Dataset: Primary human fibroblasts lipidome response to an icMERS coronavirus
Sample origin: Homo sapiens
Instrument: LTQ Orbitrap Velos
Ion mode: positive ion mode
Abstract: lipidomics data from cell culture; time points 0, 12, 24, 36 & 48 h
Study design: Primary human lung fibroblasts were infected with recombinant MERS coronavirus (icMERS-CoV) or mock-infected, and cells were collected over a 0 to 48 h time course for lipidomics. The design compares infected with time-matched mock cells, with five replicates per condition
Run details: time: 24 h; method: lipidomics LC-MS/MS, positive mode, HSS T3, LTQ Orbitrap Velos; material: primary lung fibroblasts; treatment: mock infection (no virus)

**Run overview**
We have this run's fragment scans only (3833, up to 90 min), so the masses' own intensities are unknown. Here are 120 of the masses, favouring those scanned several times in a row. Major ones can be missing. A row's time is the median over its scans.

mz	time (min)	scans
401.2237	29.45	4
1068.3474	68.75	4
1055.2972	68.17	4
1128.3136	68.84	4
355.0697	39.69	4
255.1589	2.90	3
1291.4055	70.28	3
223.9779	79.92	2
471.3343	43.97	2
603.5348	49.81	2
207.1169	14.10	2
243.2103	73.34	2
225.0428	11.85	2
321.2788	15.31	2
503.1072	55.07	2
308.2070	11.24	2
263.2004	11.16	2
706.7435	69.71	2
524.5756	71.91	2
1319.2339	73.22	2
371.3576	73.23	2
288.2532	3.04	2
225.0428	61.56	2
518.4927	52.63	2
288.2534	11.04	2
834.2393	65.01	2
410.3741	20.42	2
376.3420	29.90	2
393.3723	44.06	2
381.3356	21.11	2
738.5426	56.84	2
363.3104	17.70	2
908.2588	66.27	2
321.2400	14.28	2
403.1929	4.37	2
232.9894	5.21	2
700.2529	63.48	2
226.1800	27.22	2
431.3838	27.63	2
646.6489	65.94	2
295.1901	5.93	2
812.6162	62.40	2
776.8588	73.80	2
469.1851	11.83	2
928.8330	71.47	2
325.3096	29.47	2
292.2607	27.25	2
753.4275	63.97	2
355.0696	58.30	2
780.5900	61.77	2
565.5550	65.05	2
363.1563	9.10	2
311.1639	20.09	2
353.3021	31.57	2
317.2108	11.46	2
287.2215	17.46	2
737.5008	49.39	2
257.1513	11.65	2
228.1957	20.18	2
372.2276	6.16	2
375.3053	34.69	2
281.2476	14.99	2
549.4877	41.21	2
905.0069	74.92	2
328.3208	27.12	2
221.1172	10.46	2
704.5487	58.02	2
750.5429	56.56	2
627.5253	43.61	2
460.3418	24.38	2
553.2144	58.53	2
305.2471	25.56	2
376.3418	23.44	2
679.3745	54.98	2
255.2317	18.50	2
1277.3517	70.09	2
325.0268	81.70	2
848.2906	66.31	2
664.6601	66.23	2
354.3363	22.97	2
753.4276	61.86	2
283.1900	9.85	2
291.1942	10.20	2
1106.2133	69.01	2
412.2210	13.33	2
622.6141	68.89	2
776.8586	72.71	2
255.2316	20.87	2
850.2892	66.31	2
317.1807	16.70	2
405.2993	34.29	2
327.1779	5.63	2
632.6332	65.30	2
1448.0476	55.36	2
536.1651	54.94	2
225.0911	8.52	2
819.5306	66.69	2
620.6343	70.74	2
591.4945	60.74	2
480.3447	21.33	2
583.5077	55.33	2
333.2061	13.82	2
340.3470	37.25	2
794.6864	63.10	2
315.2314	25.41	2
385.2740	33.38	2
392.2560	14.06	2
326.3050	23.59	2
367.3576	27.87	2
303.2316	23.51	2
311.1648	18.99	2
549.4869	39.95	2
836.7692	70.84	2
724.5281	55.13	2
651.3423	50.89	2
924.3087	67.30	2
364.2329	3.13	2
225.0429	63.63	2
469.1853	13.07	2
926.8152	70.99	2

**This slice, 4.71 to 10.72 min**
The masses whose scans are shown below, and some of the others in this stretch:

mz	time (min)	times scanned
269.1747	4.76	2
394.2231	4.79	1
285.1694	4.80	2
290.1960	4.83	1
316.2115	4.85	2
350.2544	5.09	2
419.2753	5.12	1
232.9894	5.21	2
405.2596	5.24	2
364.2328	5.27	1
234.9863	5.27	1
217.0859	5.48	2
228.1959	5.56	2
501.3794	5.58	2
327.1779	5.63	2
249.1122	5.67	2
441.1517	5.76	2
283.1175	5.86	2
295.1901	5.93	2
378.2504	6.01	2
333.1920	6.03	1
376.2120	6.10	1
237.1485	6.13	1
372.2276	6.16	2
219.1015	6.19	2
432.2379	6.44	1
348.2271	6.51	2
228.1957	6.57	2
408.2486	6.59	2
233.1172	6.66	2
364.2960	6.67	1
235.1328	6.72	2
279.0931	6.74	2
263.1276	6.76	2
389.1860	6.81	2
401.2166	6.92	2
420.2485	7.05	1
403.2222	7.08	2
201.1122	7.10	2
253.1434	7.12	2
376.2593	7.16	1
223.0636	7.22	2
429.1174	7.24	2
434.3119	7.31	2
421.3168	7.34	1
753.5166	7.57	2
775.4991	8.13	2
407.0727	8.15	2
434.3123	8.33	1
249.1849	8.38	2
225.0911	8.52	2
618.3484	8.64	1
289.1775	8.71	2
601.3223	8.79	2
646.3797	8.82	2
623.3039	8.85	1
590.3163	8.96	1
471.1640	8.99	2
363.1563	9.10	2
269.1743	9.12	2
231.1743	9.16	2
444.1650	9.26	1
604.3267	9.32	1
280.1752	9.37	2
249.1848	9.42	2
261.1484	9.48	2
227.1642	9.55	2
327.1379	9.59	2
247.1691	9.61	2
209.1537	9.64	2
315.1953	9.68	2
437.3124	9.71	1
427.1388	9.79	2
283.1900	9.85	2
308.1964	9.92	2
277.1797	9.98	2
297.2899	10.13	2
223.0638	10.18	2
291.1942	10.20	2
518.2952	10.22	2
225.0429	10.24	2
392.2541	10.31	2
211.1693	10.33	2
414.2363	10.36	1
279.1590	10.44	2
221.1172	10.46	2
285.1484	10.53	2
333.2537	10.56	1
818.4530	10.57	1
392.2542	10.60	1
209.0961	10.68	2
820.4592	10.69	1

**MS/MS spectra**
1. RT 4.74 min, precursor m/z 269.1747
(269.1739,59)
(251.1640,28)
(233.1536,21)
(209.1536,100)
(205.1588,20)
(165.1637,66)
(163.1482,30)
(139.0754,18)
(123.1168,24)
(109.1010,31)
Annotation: The ion is C15H25O4+.
Fragment ions:
269.1739 C15H25O4+ (precursor)
251.1640 C15H23O3+ (H2O lost)
233.1536 C15H21O2+ (2 H2O lost)
209.1536 C13H21O2+ (C2H4O2 lost)
205.1588 C14H21O+ (CH2O2 + H2O lost)
165.1637 C12H21+ (C3H4O4 lost)
163.1482 C12H19+ (C3H6O4 lost)
139.0754 C8H11O2+ (C7H14O2 lost)
123.1168 C9H15+ (C6H10O4 lost)
109.1010 C8H13+ (C7H12O4 lost)

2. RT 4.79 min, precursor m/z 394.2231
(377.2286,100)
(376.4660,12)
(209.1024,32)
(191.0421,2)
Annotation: Ion formula probably C21H32NO6+. This scan alone may not settle the call. Much of the strong signal is not assigned to this ion.

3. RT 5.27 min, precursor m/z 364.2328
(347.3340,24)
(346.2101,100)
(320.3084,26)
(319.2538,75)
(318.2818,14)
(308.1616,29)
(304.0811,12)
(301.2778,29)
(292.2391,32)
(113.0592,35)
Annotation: Ion formula probably C17H34NO7+. This ion alone may not settle the call. Much of the strong signal is not assigned to this ion.

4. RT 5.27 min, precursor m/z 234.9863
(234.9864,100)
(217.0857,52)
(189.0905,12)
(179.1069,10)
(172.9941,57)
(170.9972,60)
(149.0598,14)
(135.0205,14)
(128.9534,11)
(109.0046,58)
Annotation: Formula: undetermined. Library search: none.

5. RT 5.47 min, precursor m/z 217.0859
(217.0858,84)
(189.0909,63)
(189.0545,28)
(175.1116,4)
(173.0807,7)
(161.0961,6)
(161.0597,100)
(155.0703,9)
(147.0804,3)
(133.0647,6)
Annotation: The ion is C13H13O3+.
Fragment ions:
217.0858 C13H13O3+ (precursor)
189.0909 C12H13O2+ (CO lost)
189.0545 C11H9O3+ (C2H4 lost)
161.0961 C11H13O+ (C2O2 lost)
161.0597 C10H9O2+ (C3H4O lost)
133.0647 C9H9O+ (C4H4O2 lost)

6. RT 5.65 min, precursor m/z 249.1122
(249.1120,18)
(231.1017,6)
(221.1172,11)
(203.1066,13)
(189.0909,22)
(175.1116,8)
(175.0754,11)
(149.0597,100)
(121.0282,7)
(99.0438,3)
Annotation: The ion is C14H17O4+.
Fragment ions:
249.1120 C14H17O4+ (precursor)
231.1017 C14H15O3+ (H2O lost)
221.1172 C13H17O3+ (CO lost)
203.1066 C13H15O2+ (CH2O2 lost)
189.0909 C12H13O2+ (C2H4O2 lost)
175.1116 C12H15O+ (C2H2O3 lost)
175.0754 C11H11O2+ (C3H6O2 lost)
149.0597 C9H9O2+ (C5H8O2 lost)
121.0282 C7H5O2+ (C7H12O2 lost)

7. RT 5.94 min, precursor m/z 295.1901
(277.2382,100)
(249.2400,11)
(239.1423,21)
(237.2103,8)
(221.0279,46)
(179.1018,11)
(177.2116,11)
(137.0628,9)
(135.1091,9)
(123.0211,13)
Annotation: Ion formula probably C17H27O4+. Much of the strong signal is not assigned to this ion.

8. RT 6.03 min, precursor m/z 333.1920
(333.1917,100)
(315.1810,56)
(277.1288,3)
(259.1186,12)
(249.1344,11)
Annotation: Ion C17H25N4O3+, likely [M+H]+ of C17H24N4O3; structure open.
Fragment ions:
333.1917 C17H25N4O3+ (precursor)
315.1810 C17H23N4O2+ (H2O lost)
277.1288 C13H17N4O3+ (C4H8 lost)
259.1186 C13H15N4O2+ (C4H10O lost)
249.1344 C12H17N4O2+ (C5H8O lost)
Structure candidates for C17H24N4O3 [M+H]+, most likely first:
CN(C)c1cc2c(cc1NC(=O)C(C)(C)C)n(C)c(=O)c(=O)n2C 13%
CC(C)c1cnc2c(c1NC(=O)C(C)(C)C)c(=O)n(C)c(=O)n2C 7%
CCCc1cnc2c(c1NC(=O)C(C)(C)C)c(=O)n(C)c(=O)n2C 5%
none of these 75%

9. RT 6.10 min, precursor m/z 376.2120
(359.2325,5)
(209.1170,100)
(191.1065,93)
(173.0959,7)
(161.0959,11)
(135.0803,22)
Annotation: [M+NH4]+, C21H26O5, CC(C)(c1ccc(OCC(O)CO)cc1)c1ccc(OCC2CO2)cc1, Bisphenol A (2,3-dihydroxypropyl) glycidyl ether [level 2].
Fragment ions:
209.1170 C12H17O3+ (piece *C(C)(C)c1ccc(OCC(O)CO)cc1)
191.1065 C12H15O2+ (piece *C(C)(C)c1ccc(OCC2CO2)cc1)
173.0959 C12H13O+
161.0959 C11H13O+
135.0803 C9H11O+

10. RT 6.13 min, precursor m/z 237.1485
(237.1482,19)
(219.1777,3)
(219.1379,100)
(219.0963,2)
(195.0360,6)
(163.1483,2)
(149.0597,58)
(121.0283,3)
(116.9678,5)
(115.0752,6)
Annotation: The ion is C14H21O3+. Likely class: Organooxygen compounds.
Fragment ions:
237.1482 C14H21O3+ (precursor)
219.1379 C14H19O2+ (H2O lost)
149.0597 C9H9O2+ (C5H12O lost)
115.0752 C6H11O2+ (C8H10O lost)

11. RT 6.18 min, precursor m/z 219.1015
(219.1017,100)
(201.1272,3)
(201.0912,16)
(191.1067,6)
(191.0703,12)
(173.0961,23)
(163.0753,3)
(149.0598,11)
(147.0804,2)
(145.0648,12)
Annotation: The ion is C13H15O3+.
Fragment ions:
219.1017 C13H15O3+ (precursor)
201.0912 C13H13O2+ (H2O lost)
191.1067 C12H15O2+ (CO lost)
191.0703 C11H11O3+ (C2H4 lost)
173.0961 C12H13O+ (CH2O2 lost)
163.0753 C10H11O2+ (C3H4O lost)
149.0598 C9H9O2+ (C4H6O lost)
147.0804 C10H11O+ (C3H4O2 lost)
145.0648 C10H9O+ (C3H6O2 lost)

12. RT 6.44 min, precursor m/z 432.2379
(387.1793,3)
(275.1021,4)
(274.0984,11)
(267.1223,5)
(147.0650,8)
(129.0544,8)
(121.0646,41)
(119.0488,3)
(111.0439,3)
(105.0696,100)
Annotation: Ion formula probably C24H34NO6+.
Fragment ions:
267.1223 C14H19O5+ (C10H15NO lost)
147.0650 C6H11O4+
129.0544 C6H9O3+
121.0646 C8H9O+
105.0696 C8H9+

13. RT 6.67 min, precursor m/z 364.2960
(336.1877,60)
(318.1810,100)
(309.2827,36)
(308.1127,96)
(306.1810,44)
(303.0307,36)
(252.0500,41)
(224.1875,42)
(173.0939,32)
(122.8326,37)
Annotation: Ion formula probably C21H38N3O2+. This scan alone may not settle the call.

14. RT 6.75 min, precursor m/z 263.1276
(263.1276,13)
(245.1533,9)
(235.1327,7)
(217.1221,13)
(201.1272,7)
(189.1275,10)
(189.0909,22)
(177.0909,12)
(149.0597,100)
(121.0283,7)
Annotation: The ion is C15H19O4+.
Fragment ions:
263.1276 C15H19O4+ (precursor)
235.1327 C14H19O3+ (CO lost)
217.1221 C14H17O2+ (CH2O2 lost)
201.1272 C14H17O+ (CH2O3 lost)
189.1275 C13H17O+ (C2H2O3 lost)
189.0909 C12H13O2+ (C3H6O2 lost)
177.0909 C11H13O2+ (C4H6O2 lost)
149.0597 C9H9O2+ (C6H10O2 lost)
121.0283 C7H5O2+ (C8H14O2 lost)

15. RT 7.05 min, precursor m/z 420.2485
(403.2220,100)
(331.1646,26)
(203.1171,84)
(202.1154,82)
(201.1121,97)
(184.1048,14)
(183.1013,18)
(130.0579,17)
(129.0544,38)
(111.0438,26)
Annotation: Ion C22H34N3O5+; neutral C22H33N3O5, RDBE 8; structure open.
Fragment ions:
403.2220 C22H31N2O5+ (NH3 lost)
331.1646 C18H23N2O4+ (C4H11NO lost)
203.1171 C12H15N2O+
201.1121 C10H17O4+
183.1013 C10H15O3+
129.0544 C6H9O3+
111.0438 C6H7O2+

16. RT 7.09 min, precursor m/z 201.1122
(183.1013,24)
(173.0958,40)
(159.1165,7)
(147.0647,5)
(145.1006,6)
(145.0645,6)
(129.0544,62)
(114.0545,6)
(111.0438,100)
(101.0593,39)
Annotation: The ion is C10H17O4+.
Fragment ions:
183.1013 C10H15O3+ (H2O lost)
147.0647 C6H11O4+ (C4H6 lost)
129.0544 C6H9O3+ (C4H8O lost)
111.0438 C6H7O2+ (C4H10O2 lost)
101.0593 C5H9O2+ (C5H8O2 lost)
Structure candidates, most likely first:
6-(2-hydroxybutoxy)-6-oxohexanoic acid, CCC(O)COC(=O)CCCCC(=O)O as [M+H-H2O]+ 11%
6-(3-hydroxybutoxy)-6-oxohexanoic acid, CC(O)CCOC(=O)CCCCC(=O)O as [M+H-H2O]+ 4%
1,6-dioxacyclododecane-7,12-dione, O=C1CCCCC(=O)OCCCCO1 as [M+H]+ 4%
none of these 81%

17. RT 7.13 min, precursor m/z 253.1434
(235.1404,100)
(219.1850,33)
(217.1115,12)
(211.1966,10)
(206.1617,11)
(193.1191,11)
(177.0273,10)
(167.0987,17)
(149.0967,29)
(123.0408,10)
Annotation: The ion is C14H21O4+. This scan alone may not settle the call. Much of the strong signal is not assigned to this ion.

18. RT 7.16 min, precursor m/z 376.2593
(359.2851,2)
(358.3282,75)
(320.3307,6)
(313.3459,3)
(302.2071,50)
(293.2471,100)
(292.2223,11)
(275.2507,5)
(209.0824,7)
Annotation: Ion formula probably C21H34N3O3+. This ion alone may not settle the call.

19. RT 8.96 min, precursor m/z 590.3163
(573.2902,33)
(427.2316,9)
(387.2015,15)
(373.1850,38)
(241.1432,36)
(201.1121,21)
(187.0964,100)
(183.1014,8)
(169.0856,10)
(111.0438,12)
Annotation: Ion C28H48NO12+, likely [M+NH4]+ of C28H44O12; structure open.
Fragment ions:
573.2902 C28H45O12+ (NH3 lost)
427.2316 C22H35O8+ (C6H13NO4 lost)
387.2015 C19H31O8+
373.1850 C18H29O8+
241.1432 C13H21O4+
201.1121 C10H17O4+
187.0964 C9H15O4+
183.1014 C10H15O3+
169.0856 C9H13O3+
111.0438 C6H7O2+

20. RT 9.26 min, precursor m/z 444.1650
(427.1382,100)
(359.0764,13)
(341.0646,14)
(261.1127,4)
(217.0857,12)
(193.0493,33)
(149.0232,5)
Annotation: Ion C23H26NO8+, likely [M+NH4]+ of C23H22O8; structure open.
Fragment ions:
427.1382 C23H23O8+ (NH3 lost)
359.0764 C18H15O8+ (C5H11N lost)
341.0646 C18H13O7+ (C5H13NO lost)
217.0857 C13H13O3+
193.0493 C10H9O4+
149.0232 C8H5O3+
Structure candidates for C23H22O8 [M+NH4]+, most likely first:
O=C1OCCCCCOC(=O)c2ccc(cc2)C(=O)OCCOC(=O)c2ccc1cc2 (in silico) 10%
CC1(C)COC(=O)c2ccc(cc2)C(=O)OCCOC(=O)c2ccc(cc2)C(=O)OC1 (in silico) 7%
none of these 83%

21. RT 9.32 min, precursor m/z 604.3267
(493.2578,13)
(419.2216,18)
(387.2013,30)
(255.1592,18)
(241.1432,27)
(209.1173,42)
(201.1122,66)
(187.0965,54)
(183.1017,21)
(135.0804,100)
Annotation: Ion C36H46NO7+, likely [M+NH4]+ of C36H42O7; structure open.
Fragment ions:
493.2578 C30H37O6+ (C6H9NO lost)
419.2216 C27H31O4+ (C9H15NO3 lost)
255.1592 C14H23O4+
241.1432 C13H21O4+
209.1173 C12H17O3+
201.1122 C10H17O4+
187.0965 C9H15O4+
183.1017 C10H15O3+
135.0804 C9H11O+
Structure candidates for C36H42O7 [M+NH4]+, most likely first:
CC(C)(c1ccc(O)cc1)c1ccc(OCC(O)COc2ccc(C(C)(C)c3ccc(OCC(O)CO)cc3)cc2)cc1 43%
none of these 57%

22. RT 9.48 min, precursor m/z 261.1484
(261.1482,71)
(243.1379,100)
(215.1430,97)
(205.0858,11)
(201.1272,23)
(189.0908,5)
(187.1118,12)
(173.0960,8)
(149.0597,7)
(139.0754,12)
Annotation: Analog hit: parthenolide | C=C1C(=O)OC2C1CCC(C)=CCCC1(C)OC21 | [M+H-H2O]+ | delta +30.0106 | +CH2O. That gives C16H21O3+. The link is tentative.
Fragment ions:
261.1482 C16H21O3+ (precursor)
243.1379 C16H19O2+ (H2O lost)
215.1430 C15H19O+ (CH2O2 lost)
205.0858 C12H13O3+ (C4H8 lost)
201.1272 C14H17O+ (C2H4O2 lost)
189.0908 C12H13O2+ (C4H8O lost)
187.1118 C13H15O+ (C3H6O2 lost)
173.0960 C12H13O+ (C4H8O2 lost)
149.0597 C9H9O2+ (C7H12O lost)

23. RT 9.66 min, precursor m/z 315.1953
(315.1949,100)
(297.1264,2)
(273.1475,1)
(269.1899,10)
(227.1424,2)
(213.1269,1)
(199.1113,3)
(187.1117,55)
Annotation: [M+H]+, C20H26O3, CC(C)c1ccc2c(c1)C(=O)CC1C(C)(C(=O)O)CCCC21C, 1,4a-dimethyl-9-oxo-7-propan-2-yl-3,4,10,10a-tetrahydro-2H-phenanthrene-1-carboxylic acid [level 2]. Belongs to Lipids and lipid-like molecules / Prenol lipids.
Fragment ions:
315.1949 C20H27O3+ (precursor)
273.1475 C17H21O3+ (C3H6 lost)
269.1899 C19H25O+ (CH2O2 lost)
227.1424 C16H19O+ (C4H8O2 lost)
213.1269 C15H17O+ (C5H10O2 lost)
199.1113 C14H15O+ (C6H12O2 lost)
187.1117 C13H15O+ (C7H12O2 lost)

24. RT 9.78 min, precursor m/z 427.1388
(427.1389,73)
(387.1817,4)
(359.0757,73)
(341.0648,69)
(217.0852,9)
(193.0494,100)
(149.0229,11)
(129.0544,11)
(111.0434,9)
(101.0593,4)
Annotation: Ion C23H23O8+, likely [M+H]+ of C23H22O8; structure open.
Fragment ions:
427.1389 C23H23O8+ (precursor)
359.0757 C18H15O8+ (C5H8 lost)
341.0648 C18H13O7+ (C5H10O lost)
217.0852 C13H13O3+
193.0494 C10H9O4+
149.0229 C8H5O3+
129.0544 C6H9O3+
111.0434 C6H7O2+
101.0593 C5H9O2+

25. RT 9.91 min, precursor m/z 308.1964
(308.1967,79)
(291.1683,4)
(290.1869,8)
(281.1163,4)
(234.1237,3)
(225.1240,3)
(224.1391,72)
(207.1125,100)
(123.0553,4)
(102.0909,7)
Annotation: Ion C16H26N3O3+, likely [M+H]+ of C16H25N3O3; structure open.
Fragment ions:
308.1967 C16H26N3O3+ (precursor)
290.1869 C16H24N3O2+ (H2O lost)
224.1391 C11H18N3O2+ (C5H8O lost)
207.1125 C11H15N2O2+ (C5H11NO lost)
102.0909 C5H12NO+

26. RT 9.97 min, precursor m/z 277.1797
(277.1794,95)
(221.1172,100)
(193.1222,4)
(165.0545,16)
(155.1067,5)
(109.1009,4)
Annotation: The ion is C17H25O3+.
Fragment ions:
277.1794 C17H25O3+ (precursor)
221.1172 C13H17O3+ (C4H8 lost)
193.1222 C12H17O2+ (C5H8O lost)
165.0545 C9H9O3+ (C8H16 lost)
155.1067 C9H15O2+ (C8H10O lost)
109.1009 C8H13+ (C9H12O3 lost)

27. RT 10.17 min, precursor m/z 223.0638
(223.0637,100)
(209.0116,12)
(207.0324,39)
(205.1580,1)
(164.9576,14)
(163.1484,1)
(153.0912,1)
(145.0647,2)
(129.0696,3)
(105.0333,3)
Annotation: Likely siloxane background ion.

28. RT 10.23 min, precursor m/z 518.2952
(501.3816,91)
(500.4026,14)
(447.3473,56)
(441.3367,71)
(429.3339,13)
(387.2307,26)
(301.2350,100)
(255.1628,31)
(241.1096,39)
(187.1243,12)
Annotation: Ion formula probably C25H44NO10+. This scan alone may not settle the call. Much of the strong signal is not assigned to this ion.

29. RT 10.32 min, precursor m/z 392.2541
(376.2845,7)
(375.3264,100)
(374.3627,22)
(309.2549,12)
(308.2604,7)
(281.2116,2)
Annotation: The ion is C21H34N3O4+. This scan alone may not settle the call. Much of the strong signal is not assigned to this ion.

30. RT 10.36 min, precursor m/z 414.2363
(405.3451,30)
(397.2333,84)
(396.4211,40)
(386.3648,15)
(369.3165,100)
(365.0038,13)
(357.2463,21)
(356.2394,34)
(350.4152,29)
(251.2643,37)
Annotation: Ion formula probably C21H33N3NaO4+. This ion alone may not settle the call. Much of the strong signal is not assigned to this ion.

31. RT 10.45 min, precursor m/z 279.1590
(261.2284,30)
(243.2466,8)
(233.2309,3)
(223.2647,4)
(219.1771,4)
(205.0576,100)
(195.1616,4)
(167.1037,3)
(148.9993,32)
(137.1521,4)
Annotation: The ion is C16H23O4+. This scan alone may not settle the call. Much of the strong signal is not assigned to this ion.

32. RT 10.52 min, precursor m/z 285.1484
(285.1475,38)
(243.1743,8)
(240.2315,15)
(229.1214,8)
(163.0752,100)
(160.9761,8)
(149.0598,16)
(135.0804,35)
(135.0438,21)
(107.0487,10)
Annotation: Ion C18H21O3+, likely [M+H]+ of C18H20O3; structure open.
Fragment ions:
285.1475 C18H21O3+ (precursor)
229.1214 C15H17O2+ (C3H4O lost)
163.0752 C10H11O2+ (C8H10O lost)
149.0598 C9H9O2+ (C9H12O lost)
135.0804 C9H11O+ (C9H10O2 lost)
135.0438 C8H7O2+ (C10H14O lost)
107.0487 C7H7O+ (C11H14O2 lost)

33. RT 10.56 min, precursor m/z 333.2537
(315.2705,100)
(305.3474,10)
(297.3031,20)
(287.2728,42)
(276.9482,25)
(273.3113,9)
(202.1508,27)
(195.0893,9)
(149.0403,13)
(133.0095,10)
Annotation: Ion formula probably C20H33N2O2+. This scan alone may not settle the call. Much of the strong signal is not assigned to this ion.

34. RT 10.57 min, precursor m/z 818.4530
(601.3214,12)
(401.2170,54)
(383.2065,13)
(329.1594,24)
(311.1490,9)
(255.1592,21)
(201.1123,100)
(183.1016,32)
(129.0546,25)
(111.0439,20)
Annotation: Ion formula probably C40H68NO16+.
Fragment ions:
601.3214 C30H49O12+
401.2170 C20H33O8+
383.2065 C20H31O7+
329.1594 C16H25O7+
311.1490 C16H23O6+
255.1592 C14H23O4+
201.1123 C10H17O4+
183.1016 C10H15O3+
129.0546 C6H9O3+
111.0439 C6H7O2+

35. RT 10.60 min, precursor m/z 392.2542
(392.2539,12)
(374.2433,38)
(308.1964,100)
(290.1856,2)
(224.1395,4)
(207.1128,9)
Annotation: Ion C21H34N3O4+, likely [M+H]+ of C21H33N3O4; structure open. Likely class: Benzene and substituted derivatives.
Fragment ions:
392.2539 C21H34N3O4+ (precursor)
374.2433 C21H32N3O3+ (H2O lost)
308.1964 C16H26N3O3+ (C5H8O lost)
224.1395 C11H18N3O2+ (C10H16O2 lost)
207.1128 C11H15N2O2+ (C10H19NO2 lost)
Structure candidates for C21H33N3O4 [M+H]+, most likely first:
CC(C)(C)C(=O)Nc1cc(NC(=O)C(C)(C)C)c(O)c(NC(=O)C(C)(C)C)c1 (in silico) 4%
CC(C)CC(=O)Nc1cc(NC(=O)CC(C)C)c(O)c(NC(=O)CC(C)C)c1 (in silico) 4%
CCCCC(=O)Nc1cc(NC(=O)CCCC)c(O)c(NC(=O)CCCC)c1 (in silico) 3%
none of these 89%

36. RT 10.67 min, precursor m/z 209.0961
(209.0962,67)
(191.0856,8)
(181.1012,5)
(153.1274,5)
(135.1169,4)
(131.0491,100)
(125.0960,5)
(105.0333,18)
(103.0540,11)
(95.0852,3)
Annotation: Tentatively Chalcone, O=C(C=Cc1ccccc1)c1ccccc1 (C15H12O, [M+H]+). Likely class: Linear 1,3-diarylpropanoids.
Fragment ions:
209.0962 C15H13O+ (precursor)
191.0856 C15H11+ (H2O lost)
181.1012 C14H13+ (CO lost)
131.0491 C9H7O+ (C6H6 lost)
105.0333 C7H5O+ (C8H8 lost)
103.0540 C8H7+ (C7H6O lost)
Structure candidates for C15H12O [M+H]+, most likely first:
Chalcone, O=C(C=Cc1ccccc1)c1ccccc1 67%
none of these 33%

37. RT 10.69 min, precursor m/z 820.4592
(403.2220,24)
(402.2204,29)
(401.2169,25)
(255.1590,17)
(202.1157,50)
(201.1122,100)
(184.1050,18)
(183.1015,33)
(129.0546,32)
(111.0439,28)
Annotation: Ion formula probably C40H68NO16+. What was isolated is the M+2 isotope of that ion.

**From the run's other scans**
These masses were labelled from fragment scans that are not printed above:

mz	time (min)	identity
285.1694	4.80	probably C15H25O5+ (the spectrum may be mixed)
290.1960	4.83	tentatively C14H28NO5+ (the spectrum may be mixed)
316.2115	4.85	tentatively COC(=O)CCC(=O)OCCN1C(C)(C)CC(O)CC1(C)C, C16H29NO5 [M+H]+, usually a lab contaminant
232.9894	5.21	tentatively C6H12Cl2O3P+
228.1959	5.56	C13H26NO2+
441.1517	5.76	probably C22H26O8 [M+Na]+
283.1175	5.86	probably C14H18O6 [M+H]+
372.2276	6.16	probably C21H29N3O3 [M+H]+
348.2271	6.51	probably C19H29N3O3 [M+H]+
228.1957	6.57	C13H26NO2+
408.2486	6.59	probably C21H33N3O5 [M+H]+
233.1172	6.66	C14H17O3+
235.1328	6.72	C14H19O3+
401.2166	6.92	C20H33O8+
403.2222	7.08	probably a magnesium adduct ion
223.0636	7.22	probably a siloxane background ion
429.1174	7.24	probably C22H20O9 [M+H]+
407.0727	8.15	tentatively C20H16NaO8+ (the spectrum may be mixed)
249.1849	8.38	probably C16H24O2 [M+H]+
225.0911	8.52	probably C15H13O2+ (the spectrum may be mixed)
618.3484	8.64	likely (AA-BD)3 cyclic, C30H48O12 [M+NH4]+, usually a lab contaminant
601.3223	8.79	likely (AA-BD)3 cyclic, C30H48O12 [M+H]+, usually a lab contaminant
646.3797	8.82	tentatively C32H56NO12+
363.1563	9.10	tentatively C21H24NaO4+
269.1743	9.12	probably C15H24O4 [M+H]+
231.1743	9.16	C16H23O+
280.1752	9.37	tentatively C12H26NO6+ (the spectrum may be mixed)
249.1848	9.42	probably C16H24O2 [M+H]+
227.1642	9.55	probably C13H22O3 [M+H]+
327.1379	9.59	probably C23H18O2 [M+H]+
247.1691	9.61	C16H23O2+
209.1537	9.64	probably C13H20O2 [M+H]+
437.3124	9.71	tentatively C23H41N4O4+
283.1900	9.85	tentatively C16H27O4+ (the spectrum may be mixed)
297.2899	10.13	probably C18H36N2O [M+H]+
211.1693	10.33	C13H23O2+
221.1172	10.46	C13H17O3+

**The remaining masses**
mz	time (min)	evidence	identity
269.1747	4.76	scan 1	C15H25O4+
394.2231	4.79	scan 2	tentatively C21H32NO6+ (the spectrum may be mixed)
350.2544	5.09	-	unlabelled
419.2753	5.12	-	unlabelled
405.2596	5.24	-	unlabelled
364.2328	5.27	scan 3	tentatively C17H34NO7+ (the spectrum may be mixed)
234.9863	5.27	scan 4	unlabelled
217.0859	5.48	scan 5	C13H13O3+
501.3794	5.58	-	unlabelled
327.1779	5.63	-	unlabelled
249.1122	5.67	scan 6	C14H17O4+
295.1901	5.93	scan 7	tentatively C17H27O4+ (the spectrum may be mixed)
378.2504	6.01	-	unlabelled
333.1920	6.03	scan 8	probably C17H24N4O3 [M+H]+
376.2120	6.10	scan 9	putatively Bisphenol A (2,3-dihydroxypropyl) glycidyl ether, C21H26O5 [M+NH4]+, usually a lab contaminant
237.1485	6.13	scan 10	C14H21O3+
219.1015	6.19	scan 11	C13H15O3+
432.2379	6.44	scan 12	tentatively C24H34NO6+
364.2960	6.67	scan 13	tentatively C21H38N3O2+
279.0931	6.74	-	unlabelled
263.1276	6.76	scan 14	C15H19O4+
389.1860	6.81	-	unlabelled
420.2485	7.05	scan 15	C22H34N3O5+
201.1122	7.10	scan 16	C10H17O4+
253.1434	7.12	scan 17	probably C14H21O4+ (the spectrum may be mixed)
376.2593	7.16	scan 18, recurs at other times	tentatively C21H34N3O3+ (perhaps background, or a peak's tail)
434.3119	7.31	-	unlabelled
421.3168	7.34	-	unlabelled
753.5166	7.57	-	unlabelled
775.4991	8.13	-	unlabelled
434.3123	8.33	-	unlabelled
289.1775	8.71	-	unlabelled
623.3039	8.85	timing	probably [M+Na]+ of the molecule that gives 601.3223 (likely (AA-BD)3 cyclic), usually a lab contaminant
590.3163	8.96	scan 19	probably C28H44O12 [M+NH4]+
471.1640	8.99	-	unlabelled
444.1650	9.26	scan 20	probably C23H22O8 [M+NH4]+
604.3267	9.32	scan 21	probably C36H42O7 [M+NH4]+
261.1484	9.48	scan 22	C16H21O3+
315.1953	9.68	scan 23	putatively 1,4a-dimethyl-9-oxo-7-propan-2-yl-3,4,10,10a-tetrahydro-2H-phenanthrene-1-carboxylic acid, C20H26O3 [M+H]+
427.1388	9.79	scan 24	probably C23H22O8 [M+H]+
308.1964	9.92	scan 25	probably C16H25N3O3 [M+H]+
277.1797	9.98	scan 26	C17H25O3+
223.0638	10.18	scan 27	probably a siloxane background ion
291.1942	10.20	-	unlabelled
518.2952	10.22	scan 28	tentatively C25H44NO10+ (the spectrum may be mixed)
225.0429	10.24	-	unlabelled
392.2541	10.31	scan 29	probably C21H34N3O4+ (the spectrum may be mixed)
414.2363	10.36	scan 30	tentatively C21H33N3NaO4+ (the spectrum may be mixed)
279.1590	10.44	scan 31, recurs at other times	probably C16H23O4+ (the spectrum may be mixed) (perhaps background, or a peak's tail)
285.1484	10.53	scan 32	probably C18H20O3 [M+H]+
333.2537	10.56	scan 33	tentatively C20H33N2O2+ (the spectrum may be mixed)
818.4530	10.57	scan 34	tentatively C40H68NO16+
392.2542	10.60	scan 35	probably C21H33N3O4 [M+H]+
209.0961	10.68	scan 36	tentatively Chalcone, C15H12O [M+H]+
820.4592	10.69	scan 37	perhaps an isotope peak of C40H68NO16+

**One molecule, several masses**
- At 8.79 min, 2 masses probably come from one molecule, likely (AA-BD)3 cyclic (C30H48O12), usually a lab contaminant: 601.3223 [M+H]+ and 623.3039 [M+Na]+.